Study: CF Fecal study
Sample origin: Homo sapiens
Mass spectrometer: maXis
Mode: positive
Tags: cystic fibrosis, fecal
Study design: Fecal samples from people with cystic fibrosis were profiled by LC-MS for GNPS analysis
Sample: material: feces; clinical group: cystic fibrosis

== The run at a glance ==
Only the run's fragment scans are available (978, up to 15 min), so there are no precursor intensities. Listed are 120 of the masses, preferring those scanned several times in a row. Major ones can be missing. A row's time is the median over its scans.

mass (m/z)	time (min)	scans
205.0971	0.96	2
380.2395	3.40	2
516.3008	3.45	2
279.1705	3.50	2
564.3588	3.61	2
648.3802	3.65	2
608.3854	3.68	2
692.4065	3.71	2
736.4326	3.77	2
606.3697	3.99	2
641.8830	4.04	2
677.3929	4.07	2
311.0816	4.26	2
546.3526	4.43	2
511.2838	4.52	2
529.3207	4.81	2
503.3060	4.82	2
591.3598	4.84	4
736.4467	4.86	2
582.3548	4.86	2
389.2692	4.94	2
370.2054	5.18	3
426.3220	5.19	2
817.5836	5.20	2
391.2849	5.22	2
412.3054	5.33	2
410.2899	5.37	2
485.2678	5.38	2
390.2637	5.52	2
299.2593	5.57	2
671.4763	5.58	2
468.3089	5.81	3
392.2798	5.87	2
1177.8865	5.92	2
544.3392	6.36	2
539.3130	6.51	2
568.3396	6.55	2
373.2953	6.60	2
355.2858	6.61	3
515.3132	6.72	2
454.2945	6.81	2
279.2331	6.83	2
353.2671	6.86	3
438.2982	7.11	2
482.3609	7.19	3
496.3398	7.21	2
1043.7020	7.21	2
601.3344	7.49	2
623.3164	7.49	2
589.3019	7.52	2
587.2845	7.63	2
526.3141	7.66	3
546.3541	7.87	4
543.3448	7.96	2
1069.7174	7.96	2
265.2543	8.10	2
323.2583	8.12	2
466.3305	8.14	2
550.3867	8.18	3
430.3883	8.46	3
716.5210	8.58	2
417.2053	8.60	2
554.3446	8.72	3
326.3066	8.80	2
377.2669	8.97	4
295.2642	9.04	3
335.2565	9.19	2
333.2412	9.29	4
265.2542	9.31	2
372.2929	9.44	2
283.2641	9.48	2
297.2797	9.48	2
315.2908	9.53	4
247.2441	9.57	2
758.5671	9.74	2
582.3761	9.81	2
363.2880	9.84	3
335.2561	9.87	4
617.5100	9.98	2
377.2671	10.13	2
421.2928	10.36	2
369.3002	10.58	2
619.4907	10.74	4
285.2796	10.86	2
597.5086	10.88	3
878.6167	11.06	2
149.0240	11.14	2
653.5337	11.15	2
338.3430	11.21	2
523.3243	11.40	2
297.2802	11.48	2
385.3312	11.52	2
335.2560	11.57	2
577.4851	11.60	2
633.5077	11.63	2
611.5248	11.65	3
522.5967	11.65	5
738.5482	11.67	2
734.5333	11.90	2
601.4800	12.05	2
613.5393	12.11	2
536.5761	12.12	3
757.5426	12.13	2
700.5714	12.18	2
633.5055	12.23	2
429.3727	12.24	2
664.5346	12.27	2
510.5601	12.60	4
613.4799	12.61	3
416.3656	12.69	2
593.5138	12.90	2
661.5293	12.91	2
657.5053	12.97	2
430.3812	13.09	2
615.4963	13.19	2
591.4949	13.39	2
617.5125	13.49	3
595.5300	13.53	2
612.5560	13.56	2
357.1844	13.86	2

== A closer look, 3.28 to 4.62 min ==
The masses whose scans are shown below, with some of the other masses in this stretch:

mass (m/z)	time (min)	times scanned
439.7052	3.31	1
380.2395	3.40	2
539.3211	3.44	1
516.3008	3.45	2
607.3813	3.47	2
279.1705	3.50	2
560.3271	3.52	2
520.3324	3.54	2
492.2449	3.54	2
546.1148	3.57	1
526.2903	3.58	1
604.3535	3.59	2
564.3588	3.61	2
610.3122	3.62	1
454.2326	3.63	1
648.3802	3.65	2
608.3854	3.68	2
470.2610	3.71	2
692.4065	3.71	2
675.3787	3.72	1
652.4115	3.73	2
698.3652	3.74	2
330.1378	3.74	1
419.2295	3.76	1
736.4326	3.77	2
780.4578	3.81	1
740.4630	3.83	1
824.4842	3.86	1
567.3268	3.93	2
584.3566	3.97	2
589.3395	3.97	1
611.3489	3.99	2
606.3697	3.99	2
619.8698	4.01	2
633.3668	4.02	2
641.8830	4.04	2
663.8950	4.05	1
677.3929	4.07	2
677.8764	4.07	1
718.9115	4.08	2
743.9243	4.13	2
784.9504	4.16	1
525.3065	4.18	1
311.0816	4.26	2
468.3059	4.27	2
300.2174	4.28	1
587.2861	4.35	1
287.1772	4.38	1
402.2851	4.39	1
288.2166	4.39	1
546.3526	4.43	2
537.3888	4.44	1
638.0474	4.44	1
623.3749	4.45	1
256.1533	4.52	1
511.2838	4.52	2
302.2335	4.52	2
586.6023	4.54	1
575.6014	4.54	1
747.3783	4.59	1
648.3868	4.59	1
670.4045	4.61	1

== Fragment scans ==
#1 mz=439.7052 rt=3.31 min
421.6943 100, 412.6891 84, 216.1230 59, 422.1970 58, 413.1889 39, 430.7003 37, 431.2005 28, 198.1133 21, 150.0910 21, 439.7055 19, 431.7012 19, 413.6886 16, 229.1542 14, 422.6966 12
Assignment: Losses from the precursor: H2O to 421.6943. No confident formula. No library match.

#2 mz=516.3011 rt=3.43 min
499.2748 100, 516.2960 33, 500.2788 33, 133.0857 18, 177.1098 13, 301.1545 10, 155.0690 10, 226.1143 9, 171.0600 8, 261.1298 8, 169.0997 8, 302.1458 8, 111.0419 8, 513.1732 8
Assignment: Losses from the precursor: NH3 to 499.2748. No confident formula. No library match.

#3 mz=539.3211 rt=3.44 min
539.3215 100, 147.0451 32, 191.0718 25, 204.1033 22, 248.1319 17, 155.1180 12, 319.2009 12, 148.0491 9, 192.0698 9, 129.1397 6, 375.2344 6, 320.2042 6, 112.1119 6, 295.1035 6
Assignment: Ion C30H43N4O5+, likely [M+H]+ of C30H42N4O5; structure open. This scan alone may not settle the call. Confidence 0.92.
Peak formulas, by exact mass: 112.1119: C7H14N+ | 129.1397: C7H17N2+ | 147.0451: C9H7O2+ | 155.1180: C8H15N2O+ | 191.0718: C11H11O3+ | 204.1033: C12H14NO2+ | 295.1035: C12H15N4O5+ | 375.2344: C26H31O2+ | 539.3215: C30H43N4O5+ precursor
Chance of each structure for C30H42N4O5 [M+H]+: COc1ccc(C=CC(=O)N2CCCCNCCCNC(c3ccc(O)cc3)CC(=O)NCCC2)cc1OC (in silico), p=12% | none of these, p=88%

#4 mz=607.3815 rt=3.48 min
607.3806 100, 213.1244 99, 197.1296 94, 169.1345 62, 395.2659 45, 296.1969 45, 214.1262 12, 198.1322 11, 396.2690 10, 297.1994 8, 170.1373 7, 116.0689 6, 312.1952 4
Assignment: [M+H]+ of C30H50N6O7; a weak lead is CC(C)C(NC(=O)C1CCCN1)C(=O)NC(C(=O)NC(C(=O)N1CCCC1C(=O)N1CCCC1C(=O)O)C(C)C)C(C)C or something close to it. Confidence 0.64. Likely class: Polypeptides.
Peak formulas, by exact mass: 169.1345: C9H17N2O+ | 197.1296: C10H17N2O2+ | 213.1244: C10H17N2O3+ | 296.1969: C15H26N3O3+ | 395.2659: C20H35N4O4+ | 607.3806: C30H51N6O7+ precursor

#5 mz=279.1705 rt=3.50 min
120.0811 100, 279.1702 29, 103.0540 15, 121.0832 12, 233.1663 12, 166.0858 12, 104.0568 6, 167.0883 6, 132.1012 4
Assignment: [M+H]+ of C15H22N2O3; a weak lead is 2-[[(2S)-2-amino-3-phenylpropanoyl]amino]hexanoic acid, CCCCC(NC(=O)C(N)Cc1ccccc1)C(=O)O or something close to it. Confidence 0.52. Likely class: Carboxylic acids and derivatives.
Peak formulas, by exact mass: 103.0540: C8H7+ | 120.0811: C8H10N+ | 132.1012: C6H14NO2+ | 166.0858: C9H12NO2+ | 233.1663: C14H21N2O+ (loss of CH2O2) | 279.1702: C15H23N2O3+ precursor

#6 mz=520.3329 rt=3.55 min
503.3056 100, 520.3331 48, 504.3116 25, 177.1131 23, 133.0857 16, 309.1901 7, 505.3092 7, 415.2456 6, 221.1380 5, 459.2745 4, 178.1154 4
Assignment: Likely undecaethylene glycol, OCCOCCOCCOCCOCCOCCOCCOCCOCCOCCOCCO (C22H46O12, [M+NH4]+). Confidence 0.82. Likely class: Organooxygen compounds.
Peak formulas, by exact mass: 133.0857: C6H13O3+ (*CCOCCOCCO) | 177.1131: C8H17O4+ (*CCOCCOCCOCCO) | 221.1380: C10H21O5+ (*CCOCCOCCOCCOCCO) | 503.3056: C22H47O12+ (loss of NH3) | 520.3331: C22H50NO12+ precursor
Chance of each structure for C22H46O12 [M+NH4]+: undecaethylene glycol, OCCOCCOCCOCCOCCOCCOCCOCCOCCOCCOCCO, p=82% | none of these, p=18%

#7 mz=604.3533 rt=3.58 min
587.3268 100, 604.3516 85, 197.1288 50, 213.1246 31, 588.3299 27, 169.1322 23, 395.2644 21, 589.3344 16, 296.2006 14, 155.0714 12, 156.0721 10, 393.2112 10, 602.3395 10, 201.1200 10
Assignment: Tentative composition C26H54NO14+. Confidence 0.54.
Peak formulas, by exact mass: 155.0714: C8H11O3+ | 296.2006: C20H26NO+ | 395.2644: C19H39O8+ | 587.3268: C26H51O14+ (loss of NH3) | 604.3516: C26H54NO14+ precursor
Chance of each structure for C26H50O14 [M+NH4]+: OCCOCCOCCOCCOCCOC1COC2C(OCCOCCOCCOCCOCCO)COC12 (in silico), p=8% | O=C(CCCCC(=O)OCCOCCOCCOCCOCCO)OCCOCCOCCOCCOCCO (in silico), p=3% | none of these, p=89%

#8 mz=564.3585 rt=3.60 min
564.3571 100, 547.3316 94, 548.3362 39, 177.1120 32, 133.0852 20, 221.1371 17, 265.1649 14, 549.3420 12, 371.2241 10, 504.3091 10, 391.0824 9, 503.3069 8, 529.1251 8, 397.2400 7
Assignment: Likely dodecaethylene glycol, OCCOCCOCCOCCOCCOCCOCCOCCOCCOCCOCCOCCO (C24H50O13, [M+NH4]+). Confidence 0.77.
Peak formulas, by exact mass: 133.0852: C6H13O3+ (*CCOCCOCCO) | 177.1120: C8H17O4+ (*CCOCCOCCOCCO) | 221.1371: C10H21O5+ (*CCOCCOCCOCCOCCO) | 265.1649: C12H25O6+ (*CCOCCOCCOCCOCCOCCO) | 503.3069: C22H47O12+ (*OCCOCCOCCOCCOCCOCCOCCOCCOCCOCCOCCO) | 547.3316: C24H51O13+ (loss of NH3) | 564.3571: C24H54NO13+ precursor
Chance of each structure for C24H50O13 [M+NH4]+: dodecaethylene glycol, OCCOCCOCCOCCOCCOCCOCCOCCOCCOCCOCCOCCO, p=77% | none of these, p=23%

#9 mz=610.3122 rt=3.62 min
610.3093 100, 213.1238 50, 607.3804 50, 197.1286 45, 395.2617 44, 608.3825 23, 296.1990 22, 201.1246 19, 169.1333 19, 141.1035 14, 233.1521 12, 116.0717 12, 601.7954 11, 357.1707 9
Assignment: By mass alone: 141.1035 C7H13N2O+, 116.0717 C5H10NO2+. No confident formula. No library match.

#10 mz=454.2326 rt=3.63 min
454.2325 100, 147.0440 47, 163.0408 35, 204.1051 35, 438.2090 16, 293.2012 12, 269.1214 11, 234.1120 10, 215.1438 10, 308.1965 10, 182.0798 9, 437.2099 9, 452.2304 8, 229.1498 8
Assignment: Ion C25H32N3O5+, likely [M+H]+ of C25H31N3O5; structure open. Confidence 0.80.
Peak formulas, by exact mass: 147.0440: C9H7O2+ | 163.0408: C9H7O3+ | 215.1438: C15H19O+ | 234.1120: C13H16NO3+ | 293.2012: C20H25N2+ | 308.1965: C16H26N3O3+ | 437.2099: C25H29N2O5+ (loss of NH3)

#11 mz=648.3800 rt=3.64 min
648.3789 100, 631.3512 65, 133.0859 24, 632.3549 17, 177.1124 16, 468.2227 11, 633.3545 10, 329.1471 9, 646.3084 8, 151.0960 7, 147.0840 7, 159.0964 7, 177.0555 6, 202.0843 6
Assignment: Ion C28H58NO15+, likely [M+NH4]+ of C28H54O15; structure open. This scan alone may not settle the call. Confidence 0.88.
Peak formulas, by exact mass: 133.0859: C6H13O3+ | 151.0960: C6H15O4+ | 177.0555: C10H9O3+ | 177.1124: C8H17O4+ | 631.3512: C28H55O15+ (loss of NH3) | 648.3789: C28H58NO15+ precursor
Chance of each structure for C28H54O15 [M+NH4]+: OCCOCCOCCOCCOCCOCCOC1COC2C(OCCOCCOCCOCCOCCO)COC12 (in silico), p=7% | O=C(O)CCCCC(=O)OCCOCCOCCOCCOCCOCCOCCOCCOCCOCCOCCO, p=4% | none of these, p=89%

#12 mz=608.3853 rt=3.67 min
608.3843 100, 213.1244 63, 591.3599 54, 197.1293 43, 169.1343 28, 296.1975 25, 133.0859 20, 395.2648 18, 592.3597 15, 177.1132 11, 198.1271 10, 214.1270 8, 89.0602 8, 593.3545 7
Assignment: Tentative composition C26H58NO14+.

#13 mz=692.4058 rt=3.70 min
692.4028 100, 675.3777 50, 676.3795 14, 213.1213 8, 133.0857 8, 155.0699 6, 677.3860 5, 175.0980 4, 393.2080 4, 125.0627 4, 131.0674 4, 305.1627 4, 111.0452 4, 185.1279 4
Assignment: Ion C30H62NO16+, likely [M+NH4]+ of C30H58O16; structure open. This scan alone may not settle the call. Confidence 0.86.
Peak formulas, by exact mass: 111.0452: C6H7O2+ | 133.0857: C6H13O3+ | 155.0699: C8H11O3+ | 175.0980: C8H15O4+ | 675.3777: C30H59O16+ (loss of NH3) | 692.4028: C30H62NO16+ precursor
Chance of each structure for C30H58O16 [M+NH4]+: OCCOCCOCCOCCOCCOCCOC1COC2C(OCCOCCOCCOCCOCCOCCO)COC12 (in silico), p=7% | O=C(O)CCCCC(=O)OCCOCCOCCOCCOCCOCCOCCOCCOCCOCCOCCOCCO, p=3% | O=C(CCCCC(=O)OCCOCCOCCOCCOCCOCCO)OCCOCCOCCOCCOCCOCCO (in silico), p=3% | none of these, p=87%

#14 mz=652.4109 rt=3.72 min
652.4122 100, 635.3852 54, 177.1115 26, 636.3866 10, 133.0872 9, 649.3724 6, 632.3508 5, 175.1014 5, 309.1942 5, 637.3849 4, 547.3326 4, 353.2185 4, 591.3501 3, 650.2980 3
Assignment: Likely HO-PEG14-OH, OCCOCCOCCOCCOCCOCCOCCOCCOCCOCCOCCOCCOCCOCCO (C28H58O15, [M+NH4]+). Confidence 0.79. Likely class: Organooxygen compounds.
Peak formulas, by exact mass: 133.0872: C6H13O3+ (*CCOCCOCCO) | 177.1115: C8H17O4+ (*CCOCCOCCOCCO) | 353.2185: C16H33O8+ (*CCOCCOCCOCCOCCOCCOCCOCCO) | 547.3326: C24H51O13+ (*OCCOCCOCCOCCOCCOCCOCCOCCOCCOCCOCCOCCO) | 635.3852: C28H59O15+ (loss of NH3) | 652.4122: C28H62NO15+ precursor
Chance of each structure for C28H58O15 [M+NH4]+: HO-PEG14-OH, OCCOCCOCCOCCOCCOCCOCCOCCOCCOCCOCCOCCOCCOCCO, p=79% | none of these, p=21%

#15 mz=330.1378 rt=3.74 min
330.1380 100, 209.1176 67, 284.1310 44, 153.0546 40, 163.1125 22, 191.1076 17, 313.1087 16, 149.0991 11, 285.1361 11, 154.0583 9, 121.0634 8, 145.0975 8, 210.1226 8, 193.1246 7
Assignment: Ion C15H24NO5S+, likely [M+H]+ of C15H23NO5S; structure open. Confidence 0.83. Likely class: Carboxylic acids and derivatives.
Peak formulas, by exact mass: 149.0991: C7H17OS+ | 153.0546: C8H9O3+ | 163.1125: C11H15O+ | 191.1076: C12H15O2+ | 193.1246: C9H21O2S+ | 209.1176: C12H17O3+ | 284.1310: C14H22NO3S+ (loss of CH2O2) | 313.1087: C15H21O5S+ (loss of NH3) | 330.1380: C15H24NO5S+ precursor

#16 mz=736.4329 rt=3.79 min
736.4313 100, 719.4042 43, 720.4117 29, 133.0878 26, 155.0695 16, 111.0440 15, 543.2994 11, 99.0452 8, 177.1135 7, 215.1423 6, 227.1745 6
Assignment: Losses from the precursor: NH3 to 719.4042. By mass alone: 99.0452 C5H7O2+. Ranked ion formulas (unconfirmed): C45H58N3O6+, score 0.18; C38H62N3O11+, score 0.09. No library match.

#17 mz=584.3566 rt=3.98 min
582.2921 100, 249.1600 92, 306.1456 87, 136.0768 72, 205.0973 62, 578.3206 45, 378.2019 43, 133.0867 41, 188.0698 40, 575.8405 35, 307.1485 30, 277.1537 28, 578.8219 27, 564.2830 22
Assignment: No confident formula. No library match.

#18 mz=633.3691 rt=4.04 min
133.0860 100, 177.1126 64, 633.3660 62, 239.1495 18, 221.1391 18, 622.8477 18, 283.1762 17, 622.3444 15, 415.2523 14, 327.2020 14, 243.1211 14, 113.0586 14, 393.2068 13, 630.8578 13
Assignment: Tentative composition C28H57O15+. Confidence 0.66.
Peak formulas, by exact mass: 113.0586: C6H9O2+ | 133.0860: C6H13O3+ | 177.1126: C8H17O4+ | 221.1391: C10H21O5+ | 239.1495: C10H23O6+ | 243.1211: C12H19O5+ | 283.1762: C12H27O7+ | 327.2020: C14H31O8+ | 415.2523: C18H39O10+ | 633.3660: C28H57O15+ precursor
Chance of each structure for C28H56O15 [M+H]+: COC(=O)CCOCCOCCOCCOCCOCCOCCOCCOCCOCCOCCOCCOCCO, p=40% | none of these, p=60%

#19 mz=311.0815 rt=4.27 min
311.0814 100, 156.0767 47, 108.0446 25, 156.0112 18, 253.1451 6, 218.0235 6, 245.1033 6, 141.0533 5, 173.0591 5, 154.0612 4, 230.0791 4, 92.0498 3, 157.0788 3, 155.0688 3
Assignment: Composition C12H15N4O4S+; not identified further. Confidence 1.00. Likely class: Benzene and substituted derivatives.
Peak formulas, by exact mass: 92.0498: C6H6N+ | 108.0446: C6H6NO+ | 154.0612: C6H8N3O2+ | 156.0112: C6H6NO2S+ | 156.0767: C6H10N3O2+ | 218.0235: C6H8N3O4S+ (loss of C6H7N) | 245.1033: C12H13N4O2+ (loss of H2O2S) | 311.0814: C12H15N4O4S+ precursor

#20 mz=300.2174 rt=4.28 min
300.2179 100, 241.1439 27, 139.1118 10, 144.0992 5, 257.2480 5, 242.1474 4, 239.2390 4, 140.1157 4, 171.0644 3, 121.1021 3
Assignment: Composition C16H30NO4+; not identified further. Confidence 0.97.
Peak formulas, by exact mass: 121.1021: C9H13+ | 139.1118: C9H15O+ | 171.0644: C8H11O4+ | 241.1439: C13H21O4+ (loss of C3H9N) | 300.2179: C16H30NO4+ precursor

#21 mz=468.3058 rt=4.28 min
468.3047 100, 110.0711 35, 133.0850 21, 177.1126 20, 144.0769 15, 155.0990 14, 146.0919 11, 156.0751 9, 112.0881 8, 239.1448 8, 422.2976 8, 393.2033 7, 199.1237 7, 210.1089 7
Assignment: Tentative composition C24H42N3O6+. This scan alone may not settle the call. Confidence 0.76.
Peak formulas, by exact mass: 110.0711: C5H8N3+ | 112.0881: C5H10N3+ | 144.0769: C5H10N3O2+ | 146.0919: C5H12N3O2+ | 199.1237: C13H15N2+ | 210.1089: C6H16N3O5+ | 239.1448: C17H19O+ | 468.3047: C24H42N3O6+ precursor

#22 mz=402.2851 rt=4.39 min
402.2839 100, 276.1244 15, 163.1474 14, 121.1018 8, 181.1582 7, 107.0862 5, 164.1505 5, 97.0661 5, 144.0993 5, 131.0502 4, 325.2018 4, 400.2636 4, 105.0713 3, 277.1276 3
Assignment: By mass alone: 121.1018 C9H13+, 107.0862 C8H11+, 97.0661 C6H9O+. No confident formula. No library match.

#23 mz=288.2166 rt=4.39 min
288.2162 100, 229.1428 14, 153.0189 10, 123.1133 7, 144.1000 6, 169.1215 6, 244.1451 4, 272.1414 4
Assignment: Tentative composition C15H30NO4+.

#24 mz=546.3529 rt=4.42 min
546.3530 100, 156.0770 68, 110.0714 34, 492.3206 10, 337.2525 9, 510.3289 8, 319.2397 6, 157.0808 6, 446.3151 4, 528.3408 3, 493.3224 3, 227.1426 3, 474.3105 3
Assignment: Formula C30H47N3O6, ion [M+H]+. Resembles His-CA (CC(CCC(=O)NC(Cc1c[nH]cn1)C(=O)O)C1CCC2C3C(O)CC4CC(O)CCC4(C)C3CC(O)C12C) but not peak for peak; possibly an isomer.
Peak formulas, by exact mass: 110.0714: C5H8N3+ | 156.0770: C6H10N3O2+ | 227.1426: C16H19O+ | 319.2397: C19H31N2O2+ | 337.2525: C24H33O+ | 446.3151: C29H40N3O+ | 474.3105: C30H40N3O2+ | 492.3206: C30H42N3O3+ (loss of 3 H2O) | 528.3408: C30H46N3O5+ (loss of H2O) | 546.3530: C30H48N3O6+ precursor

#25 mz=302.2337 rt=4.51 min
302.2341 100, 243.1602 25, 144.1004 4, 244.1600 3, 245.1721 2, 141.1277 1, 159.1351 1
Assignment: Composition C16H32NO4+; not identified further. Confidence 0.99. Likely class: Fatty Acyls.
Peak formulas, by exact mass: 141.1277: C9H17O+ | 243.1602: C13H23O4+ (loss of C3H9N) | 302.2341: C16H32NO4+ precursor

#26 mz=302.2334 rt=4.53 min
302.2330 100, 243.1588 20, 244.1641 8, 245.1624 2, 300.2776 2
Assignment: Composition C16H32NO4+; not identified further. Confidence 0.97. Likely class: Fatty Acyls. This scan alone may not settle the call.
Peak formulas, by exact mass: 243.1588: C13H23O4+ (loss of C3H9N) | 302.2330: C16H32NO4+ precursor

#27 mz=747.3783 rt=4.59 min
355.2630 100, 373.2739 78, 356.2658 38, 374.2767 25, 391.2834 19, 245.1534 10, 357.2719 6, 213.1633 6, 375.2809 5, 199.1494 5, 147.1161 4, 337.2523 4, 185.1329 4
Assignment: Ion C36H59O16+, likely [M+H]+ of C36H58O16; structure open. Confidence 0.97.
Peak formulas, by exact mass: 147.1161: C11H15+ | 185.1329: C14H17+ | 199.1494: C15H19+ | 213.1633: C16H21+ | 245.1534: C16H21O2+ | 337.2523: C24H33O+ | 355.2630: C24H35O2+ | 373.2739: C24H37O3+ | 391.2834: C24H39O4+
Chance of each structure for C36H58O16 [M+H]+: CC(CCC(=O)O)C1CCC2C3C(O)CC4CC(OC5OC(C(=O)O)C(OC6OC(CO)C(O)C(O)C6O)C(O)C5O)CCC4(C)C3CC(O)C12C (in silico), p=9% | CC(CCC(=O)O)C1CCC2C3C(O)CC4CC(OC5OC(C(=O)O)C(O)C(OC6OC(CO)C(O)C(O)C6O)C5O)CCC4(C)C3CC(O)C12C (in silico), p=7% | none of these, p=84%

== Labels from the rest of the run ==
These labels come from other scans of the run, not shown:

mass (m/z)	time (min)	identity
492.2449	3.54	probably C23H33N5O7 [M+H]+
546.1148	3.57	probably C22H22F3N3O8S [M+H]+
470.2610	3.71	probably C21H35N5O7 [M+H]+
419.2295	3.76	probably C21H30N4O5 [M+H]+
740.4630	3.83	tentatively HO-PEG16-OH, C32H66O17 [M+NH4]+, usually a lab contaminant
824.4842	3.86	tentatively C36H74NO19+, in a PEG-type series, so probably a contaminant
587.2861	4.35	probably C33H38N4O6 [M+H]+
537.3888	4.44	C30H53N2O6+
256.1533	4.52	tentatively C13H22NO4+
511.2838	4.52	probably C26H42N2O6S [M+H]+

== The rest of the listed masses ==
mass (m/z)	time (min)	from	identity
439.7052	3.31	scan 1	not assigned
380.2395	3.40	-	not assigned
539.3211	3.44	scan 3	probably C30H42N4O5 [M+H]+
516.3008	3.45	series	likely a PEG-type polymer or detergent, one of a series 44.026 Da apart in neutral mass
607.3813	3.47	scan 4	tentatively CC(C)C(NC(=O)C1CCCN1)C(=O)NC(C(=O)NC(C(=O)N1CCCC1C(=O)N1CCCC1C(=O)O)C(C)C)C(C)C or an isomer, C30H50N6O7 [M+H]+
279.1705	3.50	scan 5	tentatively 2-[[(2S)-2-amino-3-phenylpropanoyl]amino]hexanoic acid or an isomer, C15H22N2O3 [M+H]+
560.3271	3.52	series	likely a PEG-type polymer or detergent, one of a series 44.026 Da apart in neutral mass
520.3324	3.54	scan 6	likely undecaethylene glycol, C22H46O12 [M+NH4]+, usually a lab contaminant
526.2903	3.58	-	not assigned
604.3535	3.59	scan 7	tentatively C26H54NO14+, in a PEG-type series, so probably a contaminant
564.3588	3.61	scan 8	likely dodecaethylene glycol, C24H50O13 [M+NH4]+, usually a lab contaminant
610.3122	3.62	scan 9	not assigned
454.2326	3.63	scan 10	probably C25H31N3O5 [M+H]+
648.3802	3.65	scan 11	probably C28H54O15 [M+NH4]+, in a PEG-type series, so probably a contaminant
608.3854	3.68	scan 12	tentatively C26H58NO14+, in a PEG-type series, so probably a contaminant
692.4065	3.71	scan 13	probably C30H58O16 [M+NH4]+, in a PEG-type series, so probably a contaminant
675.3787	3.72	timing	probably [M+H]+ of the molecule that gives 692.4065 (C30H58O16), in a PEG-type series, so probably a contaminant
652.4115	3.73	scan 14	likely HO-PEG14-OH, C28H58O15 [M+NH4]+, usually a lab contaminant
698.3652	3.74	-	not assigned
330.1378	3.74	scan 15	probably C15H23NO5S [M+H]+
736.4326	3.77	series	likely a PEG-type polymer or detergent, one of a series 44.026 Da apart in neutral mass
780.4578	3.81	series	likely a PEG-type polymer or detergent, one of a series 44.026 Da apart in neutral mass
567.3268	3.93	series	likely a PEG-type polymer or detergent, one of a series 44.026 Da apart in neutral mass
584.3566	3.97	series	likely a PEG-type polymer or detergent, one of a series 44.026 Da apart in neutral mass
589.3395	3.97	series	likely a PEG-type polymer or detergent, one of a series 44.026 Da apart in neutral mass
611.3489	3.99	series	likely a PEG-type polymer or detergent, one of a series 44.026 Da apart in neutral mass
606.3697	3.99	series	likely a PEG-type polymer or detergent, one of a series 44.026 Da apart in neutral mass
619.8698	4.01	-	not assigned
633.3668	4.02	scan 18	tentatively C28H57O15+, in a PEG-type series, so probably a contaminant
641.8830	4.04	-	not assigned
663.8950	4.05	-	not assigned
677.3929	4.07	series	likely a PEG-type polymer or detergent, one of a series 44.026 Da apart in neutral mass
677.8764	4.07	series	likely a PEG-type polymer or detergent, one of a series 44.026 Da apart in neutral mass
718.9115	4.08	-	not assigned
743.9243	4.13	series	likely a PEG-type polymer or detergent, one of a series 44.026 Da apart in neutral mass
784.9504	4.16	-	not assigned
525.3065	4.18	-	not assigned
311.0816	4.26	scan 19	C12H15N4O4S+
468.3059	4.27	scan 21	tentatively C24H42N3O6+
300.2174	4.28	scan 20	C16H30NO4+
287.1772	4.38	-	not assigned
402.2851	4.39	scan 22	not assigned
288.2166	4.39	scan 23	tentatively C15H30NO4+
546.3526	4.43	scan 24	tentatively His-CA or an isomer, C30H47N3O6 [M+H]+
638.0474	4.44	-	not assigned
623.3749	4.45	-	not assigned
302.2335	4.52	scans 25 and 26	C16H32NO4+
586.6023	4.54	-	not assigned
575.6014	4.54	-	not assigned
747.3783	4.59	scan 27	probably C36H58O16 [M+H]+
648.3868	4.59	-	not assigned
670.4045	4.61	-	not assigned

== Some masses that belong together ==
- At 3.71 min, 2 masses probably come from one molecule, C30H58O16, in a PEG-type series, so probably a contaminant: 692.4065 [M+NH4]+ and 675.3787 [M+H]+.